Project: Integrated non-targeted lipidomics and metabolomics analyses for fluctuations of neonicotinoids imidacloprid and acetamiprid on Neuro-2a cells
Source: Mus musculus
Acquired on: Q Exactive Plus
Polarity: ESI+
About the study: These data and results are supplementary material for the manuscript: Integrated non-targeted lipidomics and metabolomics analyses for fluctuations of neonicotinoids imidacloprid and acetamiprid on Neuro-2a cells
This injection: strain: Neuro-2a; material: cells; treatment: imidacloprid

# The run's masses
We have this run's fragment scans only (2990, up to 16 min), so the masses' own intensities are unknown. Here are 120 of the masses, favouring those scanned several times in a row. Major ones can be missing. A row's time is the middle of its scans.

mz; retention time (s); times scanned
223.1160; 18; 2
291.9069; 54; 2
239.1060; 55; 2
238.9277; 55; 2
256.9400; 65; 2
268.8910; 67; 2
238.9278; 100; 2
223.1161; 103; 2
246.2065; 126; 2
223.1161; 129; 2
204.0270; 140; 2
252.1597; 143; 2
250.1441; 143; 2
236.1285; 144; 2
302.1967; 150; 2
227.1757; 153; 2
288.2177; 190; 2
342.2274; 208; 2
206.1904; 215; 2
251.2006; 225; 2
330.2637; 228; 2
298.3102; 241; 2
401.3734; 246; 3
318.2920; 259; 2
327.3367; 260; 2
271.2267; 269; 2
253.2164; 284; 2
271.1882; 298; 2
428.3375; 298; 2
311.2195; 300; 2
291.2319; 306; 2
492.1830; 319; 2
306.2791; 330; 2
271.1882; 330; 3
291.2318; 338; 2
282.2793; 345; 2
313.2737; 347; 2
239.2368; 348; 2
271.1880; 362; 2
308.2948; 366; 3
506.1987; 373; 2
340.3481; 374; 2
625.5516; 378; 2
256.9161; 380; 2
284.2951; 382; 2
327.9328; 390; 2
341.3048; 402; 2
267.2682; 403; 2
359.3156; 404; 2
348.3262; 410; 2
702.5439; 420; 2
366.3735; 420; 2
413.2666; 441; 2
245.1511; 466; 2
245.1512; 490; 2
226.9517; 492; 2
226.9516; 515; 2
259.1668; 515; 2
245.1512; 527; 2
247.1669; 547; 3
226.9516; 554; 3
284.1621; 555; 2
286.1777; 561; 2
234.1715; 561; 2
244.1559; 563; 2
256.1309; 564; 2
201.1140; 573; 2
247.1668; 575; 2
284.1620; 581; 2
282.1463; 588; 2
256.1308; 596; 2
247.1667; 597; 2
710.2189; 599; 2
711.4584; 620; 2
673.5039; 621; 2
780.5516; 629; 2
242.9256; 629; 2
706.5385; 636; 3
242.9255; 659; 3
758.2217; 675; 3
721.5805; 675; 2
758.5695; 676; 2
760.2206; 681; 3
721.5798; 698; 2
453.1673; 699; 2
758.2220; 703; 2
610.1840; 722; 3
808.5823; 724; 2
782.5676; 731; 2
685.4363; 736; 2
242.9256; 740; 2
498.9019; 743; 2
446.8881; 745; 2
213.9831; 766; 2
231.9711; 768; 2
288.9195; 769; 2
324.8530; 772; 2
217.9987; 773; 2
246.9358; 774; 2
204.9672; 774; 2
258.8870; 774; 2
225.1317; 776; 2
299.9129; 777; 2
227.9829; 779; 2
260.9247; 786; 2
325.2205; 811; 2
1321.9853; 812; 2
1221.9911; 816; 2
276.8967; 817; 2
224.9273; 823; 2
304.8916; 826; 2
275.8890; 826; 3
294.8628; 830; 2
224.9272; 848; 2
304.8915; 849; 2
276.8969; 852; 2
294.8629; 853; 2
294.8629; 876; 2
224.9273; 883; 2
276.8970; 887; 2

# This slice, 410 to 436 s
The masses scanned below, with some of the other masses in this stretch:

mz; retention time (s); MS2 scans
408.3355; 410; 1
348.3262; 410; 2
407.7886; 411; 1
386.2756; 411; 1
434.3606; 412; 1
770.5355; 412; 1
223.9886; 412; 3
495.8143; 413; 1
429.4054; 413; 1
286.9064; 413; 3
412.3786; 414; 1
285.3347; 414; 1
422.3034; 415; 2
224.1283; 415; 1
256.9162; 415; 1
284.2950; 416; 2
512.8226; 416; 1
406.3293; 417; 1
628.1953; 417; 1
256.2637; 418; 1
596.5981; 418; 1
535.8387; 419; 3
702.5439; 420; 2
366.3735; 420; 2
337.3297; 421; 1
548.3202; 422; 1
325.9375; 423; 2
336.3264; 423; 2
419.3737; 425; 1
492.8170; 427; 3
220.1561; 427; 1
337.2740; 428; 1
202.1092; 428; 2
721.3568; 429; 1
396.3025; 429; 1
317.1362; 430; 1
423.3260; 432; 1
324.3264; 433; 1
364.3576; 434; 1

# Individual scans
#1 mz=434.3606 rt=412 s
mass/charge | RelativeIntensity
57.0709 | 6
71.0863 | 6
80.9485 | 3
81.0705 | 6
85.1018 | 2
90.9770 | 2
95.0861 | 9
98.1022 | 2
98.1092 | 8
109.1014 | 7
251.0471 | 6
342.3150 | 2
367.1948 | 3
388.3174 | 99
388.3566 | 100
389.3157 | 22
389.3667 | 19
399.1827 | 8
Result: Precursor loses CH2O2 to 388.3566. Low-mass fragments fit 109.1014 C8H13+, 95.0861 C7H11+, 81.0705 C6H9+, 71.0863 C5H11+.

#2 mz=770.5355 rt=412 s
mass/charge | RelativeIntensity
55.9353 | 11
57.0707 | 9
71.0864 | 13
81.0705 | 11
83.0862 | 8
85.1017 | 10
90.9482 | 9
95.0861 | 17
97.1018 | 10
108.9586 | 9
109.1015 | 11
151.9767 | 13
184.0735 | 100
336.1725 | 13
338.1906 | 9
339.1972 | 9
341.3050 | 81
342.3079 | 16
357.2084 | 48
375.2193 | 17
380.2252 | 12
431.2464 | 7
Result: Low-mass fragments fit 109.1015 C8H13+, 97.1018 C7H13+, 95.0861 C7H11+, 85.1017 C6H13+, 83.0862 C6H11+, 81.0705 C6H9+, 71.0864 C5H11+, 57.0707 C4H9+.

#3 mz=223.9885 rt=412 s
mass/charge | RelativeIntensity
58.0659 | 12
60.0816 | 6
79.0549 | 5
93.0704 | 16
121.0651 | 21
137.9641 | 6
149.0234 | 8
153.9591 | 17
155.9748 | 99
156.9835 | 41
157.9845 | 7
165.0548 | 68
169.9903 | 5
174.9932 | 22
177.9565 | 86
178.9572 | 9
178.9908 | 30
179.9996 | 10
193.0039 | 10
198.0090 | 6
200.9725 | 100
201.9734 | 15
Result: Reads as inorganic or metal-containing ion. This scan alone may not settle the call.

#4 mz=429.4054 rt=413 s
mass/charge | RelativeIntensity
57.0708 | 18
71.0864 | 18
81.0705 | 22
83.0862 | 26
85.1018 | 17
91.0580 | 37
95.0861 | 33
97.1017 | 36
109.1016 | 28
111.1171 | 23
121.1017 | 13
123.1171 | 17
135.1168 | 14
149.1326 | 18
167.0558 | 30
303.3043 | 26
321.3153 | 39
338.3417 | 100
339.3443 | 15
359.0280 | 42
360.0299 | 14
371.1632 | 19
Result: Tentative composition C25H53N2O3+.
Fragment ions: 57.0708: C4H9+ | 71.0864: C5H11+ | 81.0705: C6H9+ | 83.0862: C6H11+ | 85.1018: C6H13+ | 95.0861: C7H11+ | 97.1017: C7H13+ | 109.1016: C8H13+ | 111.1171: C8H15+ | 121.1017: C9H13+ | 123.1171: C9H15+ | 135.1168: C10H15+ | 149.1326: C11H17+ | 321.3153: C22H41O+ | 338.3417: C22H44NO+

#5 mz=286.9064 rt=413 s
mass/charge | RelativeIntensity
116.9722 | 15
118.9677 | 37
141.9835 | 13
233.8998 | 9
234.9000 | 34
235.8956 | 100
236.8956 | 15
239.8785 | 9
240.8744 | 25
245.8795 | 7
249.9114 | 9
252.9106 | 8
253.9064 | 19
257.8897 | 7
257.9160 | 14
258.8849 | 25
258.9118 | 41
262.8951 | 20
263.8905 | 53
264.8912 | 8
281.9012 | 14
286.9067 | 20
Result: Reads as inorganic or metal-containing ion.

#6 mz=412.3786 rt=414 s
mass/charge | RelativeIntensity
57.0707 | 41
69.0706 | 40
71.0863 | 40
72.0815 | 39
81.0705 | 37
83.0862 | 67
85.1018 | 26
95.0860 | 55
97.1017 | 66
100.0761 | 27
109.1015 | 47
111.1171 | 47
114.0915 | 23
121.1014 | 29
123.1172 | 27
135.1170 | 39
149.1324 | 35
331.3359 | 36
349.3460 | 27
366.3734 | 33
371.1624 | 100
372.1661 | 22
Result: Tentative composition C25H50NO3+. This ion alone may not settle the call.
Fragment ions: 57.0707: C4H9+ | 69.0706: C5H9+ | 71.0863: C5H11+ | 72.0815: C4H10N+ | 81.0705: C6H9+ | 83.0862: C6H11+ | 85.1018: C6H13+ | 95.0860: C7H11+ | 97.1017: C7H13+ | 100.0761: C5H10NO+ | 109.1015: C8H13+ | 111.1171: C8H15+ | 114.0915: C6H12NO+ | 121.1014: C9H13+ | 123.1172: C9H15+ | 135.1170: C10H15+ | 149.1324: C11H17+ | 331.3359: C24H43+ | 366.3734: C24H48NO+

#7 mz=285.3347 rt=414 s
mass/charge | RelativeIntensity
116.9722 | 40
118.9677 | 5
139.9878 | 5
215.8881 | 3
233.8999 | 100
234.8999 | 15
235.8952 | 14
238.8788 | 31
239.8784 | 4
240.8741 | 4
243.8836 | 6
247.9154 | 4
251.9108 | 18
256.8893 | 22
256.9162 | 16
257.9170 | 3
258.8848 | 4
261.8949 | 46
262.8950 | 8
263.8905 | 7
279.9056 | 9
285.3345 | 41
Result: Reads as inorganic or metal-containing ion.

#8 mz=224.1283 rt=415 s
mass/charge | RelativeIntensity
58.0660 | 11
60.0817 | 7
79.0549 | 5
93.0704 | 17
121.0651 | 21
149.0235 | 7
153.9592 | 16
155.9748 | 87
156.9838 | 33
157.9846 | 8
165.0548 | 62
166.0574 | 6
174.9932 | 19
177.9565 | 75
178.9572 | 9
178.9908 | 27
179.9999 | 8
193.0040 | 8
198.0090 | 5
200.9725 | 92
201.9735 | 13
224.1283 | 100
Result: Tentative composition C12H18NO3+. Some main peaks are unassigned, so the spectrum may be mixed.

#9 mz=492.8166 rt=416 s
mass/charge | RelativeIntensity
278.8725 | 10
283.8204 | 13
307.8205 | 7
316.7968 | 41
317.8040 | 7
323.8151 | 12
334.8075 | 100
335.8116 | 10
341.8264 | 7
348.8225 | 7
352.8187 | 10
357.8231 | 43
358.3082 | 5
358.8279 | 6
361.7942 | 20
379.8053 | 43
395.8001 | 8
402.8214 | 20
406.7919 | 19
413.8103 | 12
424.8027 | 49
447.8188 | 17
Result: Reads as inorganic or metal-containing ion.

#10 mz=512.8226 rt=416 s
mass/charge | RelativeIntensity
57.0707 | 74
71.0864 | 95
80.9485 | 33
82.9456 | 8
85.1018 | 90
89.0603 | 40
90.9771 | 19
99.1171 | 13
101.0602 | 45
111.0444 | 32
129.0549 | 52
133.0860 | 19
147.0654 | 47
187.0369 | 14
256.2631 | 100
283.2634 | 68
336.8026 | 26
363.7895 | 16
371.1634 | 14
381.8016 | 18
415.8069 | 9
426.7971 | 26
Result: Low-mass fragments fit 129.0549 C6H9O3+, 111.0444 C6H7O2+, 101.0602 C5H9O2+, 99.1171 C7H15+, 89.0603 C4H9O2+, 85.1018 C6H13+, 71.0864 C5H11+. Often a marker: 89.0603 (polyethylene glycol unit); isomers are possible.

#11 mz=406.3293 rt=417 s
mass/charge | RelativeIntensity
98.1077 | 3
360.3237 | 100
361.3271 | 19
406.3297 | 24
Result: C23H45NNaO3+; most likely C23H45NO3 as [M+Na]+. No structure assigned.
Chance of each structure for C23H45NO3 [M+Na]+: Serinolamide A, CCCCCCCCCCCCCC=CCCC(=O)N(C)C(CO)COC, p=26% | 11-(dodecanoylamino)undecanoic acid, CCCCCCCCCCCC(=O)NCCCCCCCCCCC(=O)O, p=4% | something else, p=70%
Fragment ions: 360.3237: C22H43NNaO+ | 406.3297: precursor

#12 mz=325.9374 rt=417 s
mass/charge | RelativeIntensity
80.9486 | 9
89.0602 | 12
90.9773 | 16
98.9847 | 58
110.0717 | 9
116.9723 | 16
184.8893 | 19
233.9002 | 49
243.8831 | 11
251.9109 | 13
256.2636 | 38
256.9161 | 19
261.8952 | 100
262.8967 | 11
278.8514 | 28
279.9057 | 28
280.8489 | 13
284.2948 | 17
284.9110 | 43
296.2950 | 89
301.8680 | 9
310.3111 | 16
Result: Reads as inorganic or metal-containing ion.

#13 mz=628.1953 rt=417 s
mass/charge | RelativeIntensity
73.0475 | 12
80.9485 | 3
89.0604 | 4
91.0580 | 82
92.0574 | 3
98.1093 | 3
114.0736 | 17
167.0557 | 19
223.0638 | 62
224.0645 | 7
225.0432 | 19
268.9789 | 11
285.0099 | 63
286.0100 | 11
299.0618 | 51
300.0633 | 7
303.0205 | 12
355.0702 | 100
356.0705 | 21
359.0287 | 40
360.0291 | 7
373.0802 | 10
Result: Reads as siloxane background ion.

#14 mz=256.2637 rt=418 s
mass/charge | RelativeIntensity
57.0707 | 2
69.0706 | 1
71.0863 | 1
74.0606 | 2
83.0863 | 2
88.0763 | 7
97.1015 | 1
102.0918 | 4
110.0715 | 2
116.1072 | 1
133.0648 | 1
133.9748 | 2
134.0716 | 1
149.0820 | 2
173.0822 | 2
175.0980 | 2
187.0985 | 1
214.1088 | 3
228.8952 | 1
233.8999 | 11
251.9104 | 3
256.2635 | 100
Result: Composition C16H34NO+; not identified further.

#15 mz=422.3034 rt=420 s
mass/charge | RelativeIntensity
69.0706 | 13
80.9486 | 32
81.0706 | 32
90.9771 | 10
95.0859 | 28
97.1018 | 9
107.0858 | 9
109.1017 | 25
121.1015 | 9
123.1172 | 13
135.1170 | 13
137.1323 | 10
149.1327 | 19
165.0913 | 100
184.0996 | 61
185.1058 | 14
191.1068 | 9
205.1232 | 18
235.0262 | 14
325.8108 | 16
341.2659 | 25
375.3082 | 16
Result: Tentative composition C23H45KNO3+. This ion alone may not settle the call.
Fragment ions: 69.0706: C5H9+ | 81.0706: C6H9+ | 95.0859: C7H11+ | 97.1018: C7H13+ | 107.0858: C8H11+ | 109.1017: C8H13+ | 121.1015: C9H13+ | 123.1172: C9H15+ | 135.1170: C10H15+ | 137.1323: C10H17+ | 149.1327: C11H17+ | 165.0913: C10H13O2+

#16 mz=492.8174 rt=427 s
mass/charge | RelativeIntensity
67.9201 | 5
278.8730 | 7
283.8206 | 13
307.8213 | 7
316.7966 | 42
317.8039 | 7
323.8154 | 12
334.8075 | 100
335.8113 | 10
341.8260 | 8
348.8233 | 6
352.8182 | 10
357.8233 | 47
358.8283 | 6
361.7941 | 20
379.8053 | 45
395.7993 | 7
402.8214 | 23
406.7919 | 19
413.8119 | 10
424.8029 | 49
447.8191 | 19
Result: Reads as inorganic or metal-containing ion.

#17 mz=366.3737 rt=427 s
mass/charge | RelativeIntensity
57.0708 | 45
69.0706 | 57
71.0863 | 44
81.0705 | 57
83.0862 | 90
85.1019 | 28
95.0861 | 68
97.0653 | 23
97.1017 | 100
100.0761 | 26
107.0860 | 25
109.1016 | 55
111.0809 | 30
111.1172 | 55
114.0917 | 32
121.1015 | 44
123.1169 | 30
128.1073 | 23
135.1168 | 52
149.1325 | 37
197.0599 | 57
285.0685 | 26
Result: C24H48NO+; most likely C24H47NO as [M+H]+. No structure assigned.
Fragment ions: 57.0708: C4H9+ | 69.0706: C5H9+ | 71.0863: C5H11+ | 81.0705: C6H9+ | 83.0862: C6H11+ | 85.1019: C6H13+ | 95.0861: C7H11+ | 97.0653: C6H9O+ | 97.1017: C7H13+ | 100.0761: C5H10NO+ | 107.0860: C8H11+ | 109.1016: C8H13+ | 111.0809: C7H11O+ | 111.1172: C8H15+ | 114.0917: C6H12NO+ | 121.1015: C9H13+ | 123.1169: C9H15+ | 128.1073: C7H14NO+ | 135.1168: C10H15+ | 149.1325: C11H17+

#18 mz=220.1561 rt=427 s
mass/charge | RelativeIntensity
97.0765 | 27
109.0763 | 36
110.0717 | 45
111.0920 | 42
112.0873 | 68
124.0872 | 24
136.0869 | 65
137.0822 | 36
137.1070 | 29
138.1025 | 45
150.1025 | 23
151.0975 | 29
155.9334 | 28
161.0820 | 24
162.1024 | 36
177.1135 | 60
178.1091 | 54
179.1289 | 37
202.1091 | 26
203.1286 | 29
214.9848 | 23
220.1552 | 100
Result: Tentative composition C11H18N5+.
Fragment ions: 97.0765: C5H9N2+ | 109.0763: C6H9N2+ | 110.0717: C5H8N3+ | 111.0920: C6H11N2+ | 112.0873: C5H10N3+ | 124.0872: C6H10N3+ | 136.0869: C7H10N3+ | 137.0822: C6H9N4+ | 137.1070: C8H13N2+ | 138.1025: C7H12N3+ | 150.1025: C8H12N3+ | 151.0975: C7H11N4+ | 161.0820: C8H9N4+ | 162.1024: C9H12N3+ | 178.1091: C8H12N5+ | 179.1289: C9H15N4+ | 220.1552: precursor

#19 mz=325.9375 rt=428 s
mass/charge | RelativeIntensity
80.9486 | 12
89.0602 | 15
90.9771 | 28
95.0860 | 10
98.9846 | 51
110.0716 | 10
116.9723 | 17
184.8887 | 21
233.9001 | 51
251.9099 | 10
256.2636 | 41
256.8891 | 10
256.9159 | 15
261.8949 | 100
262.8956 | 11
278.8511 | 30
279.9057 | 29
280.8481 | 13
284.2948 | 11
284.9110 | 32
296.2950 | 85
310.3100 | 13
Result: Reads as inorganic or metal-containing ion.

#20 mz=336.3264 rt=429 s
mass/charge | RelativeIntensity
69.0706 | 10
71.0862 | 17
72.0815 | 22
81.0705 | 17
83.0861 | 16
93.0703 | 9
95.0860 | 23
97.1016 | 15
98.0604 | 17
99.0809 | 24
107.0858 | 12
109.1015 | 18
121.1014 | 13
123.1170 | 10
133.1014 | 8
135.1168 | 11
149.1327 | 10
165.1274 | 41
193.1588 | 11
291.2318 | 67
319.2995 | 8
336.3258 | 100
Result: Composition C22H42NO+; not identified further. This scan alone may not settle the call.
Fragment ions: 69.0706: C5H9+ | 71.0862: C5H11+ | 72.0815: C4H10N+ | 81.0705: C6H9+ | 83.0861: C6H11+ | 93.0703: C7H9+ | 95.0860: C7H11+ | 97.1016: C7H13+ | 98.0604: C5H8NO+ | 99.0809: C6H11O+ | 107.0858: C8H11+ | 109.1015: C8H13+ | 121.1014: C9H13+ | 123.1170: C9H15+ | 133.1014: C10H13+ | 135.1168: C10H15+ | 149.1327: C11H17+ | 165.1274: C11H17O+ | 193.1588: C13H21O+ | 319.2995: C22H39O+ | 336.3258: precursor

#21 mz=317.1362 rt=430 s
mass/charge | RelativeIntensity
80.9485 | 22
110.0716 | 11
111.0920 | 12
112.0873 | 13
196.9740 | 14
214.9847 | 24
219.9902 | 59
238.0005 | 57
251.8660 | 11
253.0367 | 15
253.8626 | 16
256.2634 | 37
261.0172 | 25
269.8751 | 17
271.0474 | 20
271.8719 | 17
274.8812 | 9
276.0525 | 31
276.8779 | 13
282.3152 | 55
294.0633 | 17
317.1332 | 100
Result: Low-mass fragments fit 112.0873 C5H10N3+, 111.0920 C6H11N2+, 110.0716 C5H8N3+. Often a marker: 110.0716 (histidine immonium); isomers are possible.

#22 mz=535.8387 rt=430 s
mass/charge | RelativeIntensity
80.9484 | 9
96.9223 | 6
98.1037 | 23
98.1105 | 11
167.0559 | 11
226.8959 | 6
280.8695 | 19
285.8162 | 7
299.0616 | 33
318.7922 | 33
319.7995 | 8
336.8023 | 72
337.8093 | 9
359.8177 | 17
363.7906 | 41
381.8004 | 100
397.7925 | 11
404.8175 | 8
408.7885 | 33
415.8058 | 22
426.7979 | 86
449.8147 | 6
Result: Reads as inorganic or metal-containing ion.

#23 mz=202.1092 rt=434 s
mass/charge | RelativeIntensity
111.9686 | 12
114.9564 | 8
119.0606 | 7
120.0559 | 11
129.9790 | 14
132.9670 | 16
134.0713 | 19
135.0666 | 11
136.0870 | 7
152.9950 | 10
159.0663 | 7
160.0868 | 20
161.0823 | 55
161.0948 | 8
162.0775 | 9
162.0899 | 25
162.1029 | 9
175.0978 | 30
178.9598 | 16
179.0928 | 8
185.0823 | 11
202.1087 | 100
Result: Tentative composition C10H12N5+. This spectrum alone may not be enough to confirm it.
Fragment ions: 119.0606: C7H7N2+ | 120.0559: C6H6N3+ | 134.0713: C7H8N3+ | 135.0666: C6H7N4+ | 136.0870: C7H10N3+ | 159.0663: C8H7N4+ | 160.0868: C9H10N3+ | 161.0823: C8H9N4+ | 161.0948: C9H11N3+• | 162.0775: C7H8N5+ | 162.0899: C8H10N4+• | 162.1029: C9H12N3+ | 175.0978: C9H11N4+ | 185.0823: C10H9N4+ | 202.1087: precursor

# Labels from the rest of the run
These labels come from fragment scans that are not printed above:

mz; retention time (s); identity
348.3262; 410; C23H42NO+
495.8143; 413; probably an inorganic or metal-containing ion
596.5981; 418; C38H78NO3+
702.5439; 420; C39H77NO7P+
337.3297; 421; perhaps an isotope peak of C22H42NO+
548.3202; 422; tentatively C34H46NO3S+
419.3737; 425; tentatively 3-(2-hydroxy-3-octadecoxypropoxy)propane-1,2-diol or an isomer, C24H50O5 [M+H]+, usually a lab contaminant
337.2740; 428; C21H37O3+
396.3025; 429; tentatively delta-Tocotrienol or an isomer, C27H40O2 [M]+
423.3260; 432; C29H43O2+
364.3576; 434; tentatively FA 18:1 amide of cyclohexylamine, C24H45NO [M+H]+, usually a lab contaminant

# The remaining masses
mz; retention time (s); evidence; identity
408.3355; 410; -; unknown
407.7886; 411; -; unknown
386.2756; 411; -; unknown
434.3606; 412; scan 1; unknown
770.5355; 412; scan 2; unknown
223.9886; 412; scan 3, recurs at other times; probably an inorganic or metal-containing ion (perhaps background, or a peak's tail)
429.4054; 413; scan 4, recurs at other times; tentatively C25H53N2O3+ (perhaps background, or a peak's tail)
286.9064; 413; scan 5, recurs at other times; probably an inorganic or metal-containing ion (perhaps background, or a peak's tail)
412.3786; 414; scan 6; tentatively C25H50NO3+
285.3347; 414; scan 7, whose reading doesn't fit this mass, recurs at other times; unknown (perhaps background, or a peak's tail)
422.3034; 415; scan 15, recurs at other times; tentatively C23H45KNO3+ (perhaps background, or a peak's tail)
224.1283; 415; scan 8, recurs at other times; tentatively C12H18NO3+ (the spectrum may be mixed) (perhaps background, or a peak's tail)
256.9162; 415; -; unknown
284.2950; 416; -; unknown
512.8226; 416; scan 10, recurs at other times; unknown (perhaps background, or a peak's tail)
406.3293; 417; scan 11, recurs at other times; probably C23H45NO3 [M+Na]+ (perhaps background, or a peak's tail)
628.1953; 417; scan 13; probably a siloxane background ion
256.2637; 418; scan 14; probably C16H34NO+
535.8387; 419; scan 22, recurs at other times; probably an inorganic or metal-containing ion (perhaps background, or a peak's tail)
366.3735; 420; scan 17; probably C24H47NO [M+H]+
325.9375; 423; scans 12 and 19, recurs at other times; probably an inorganic or metal-containing ion (perhaps background, or a peak's tail)
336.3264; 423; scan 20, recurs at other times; probably C22H42NO+ (perhaps background, or a peak's tail)
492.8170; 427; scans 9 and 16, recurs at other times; probably an inorganic or metal-containing ion (perhaps background, or a peak's tail)
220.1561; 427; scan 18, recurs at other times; tentatively C11H18N5+ (perhaps background, or a peak's tail)
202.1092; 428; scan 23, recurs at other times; tentatively C10H12N5+ (perhaps background, or a peak's tail)
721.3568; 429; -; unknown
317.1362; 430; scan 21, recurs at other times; unknown (perhaps background, or a peak's tail)
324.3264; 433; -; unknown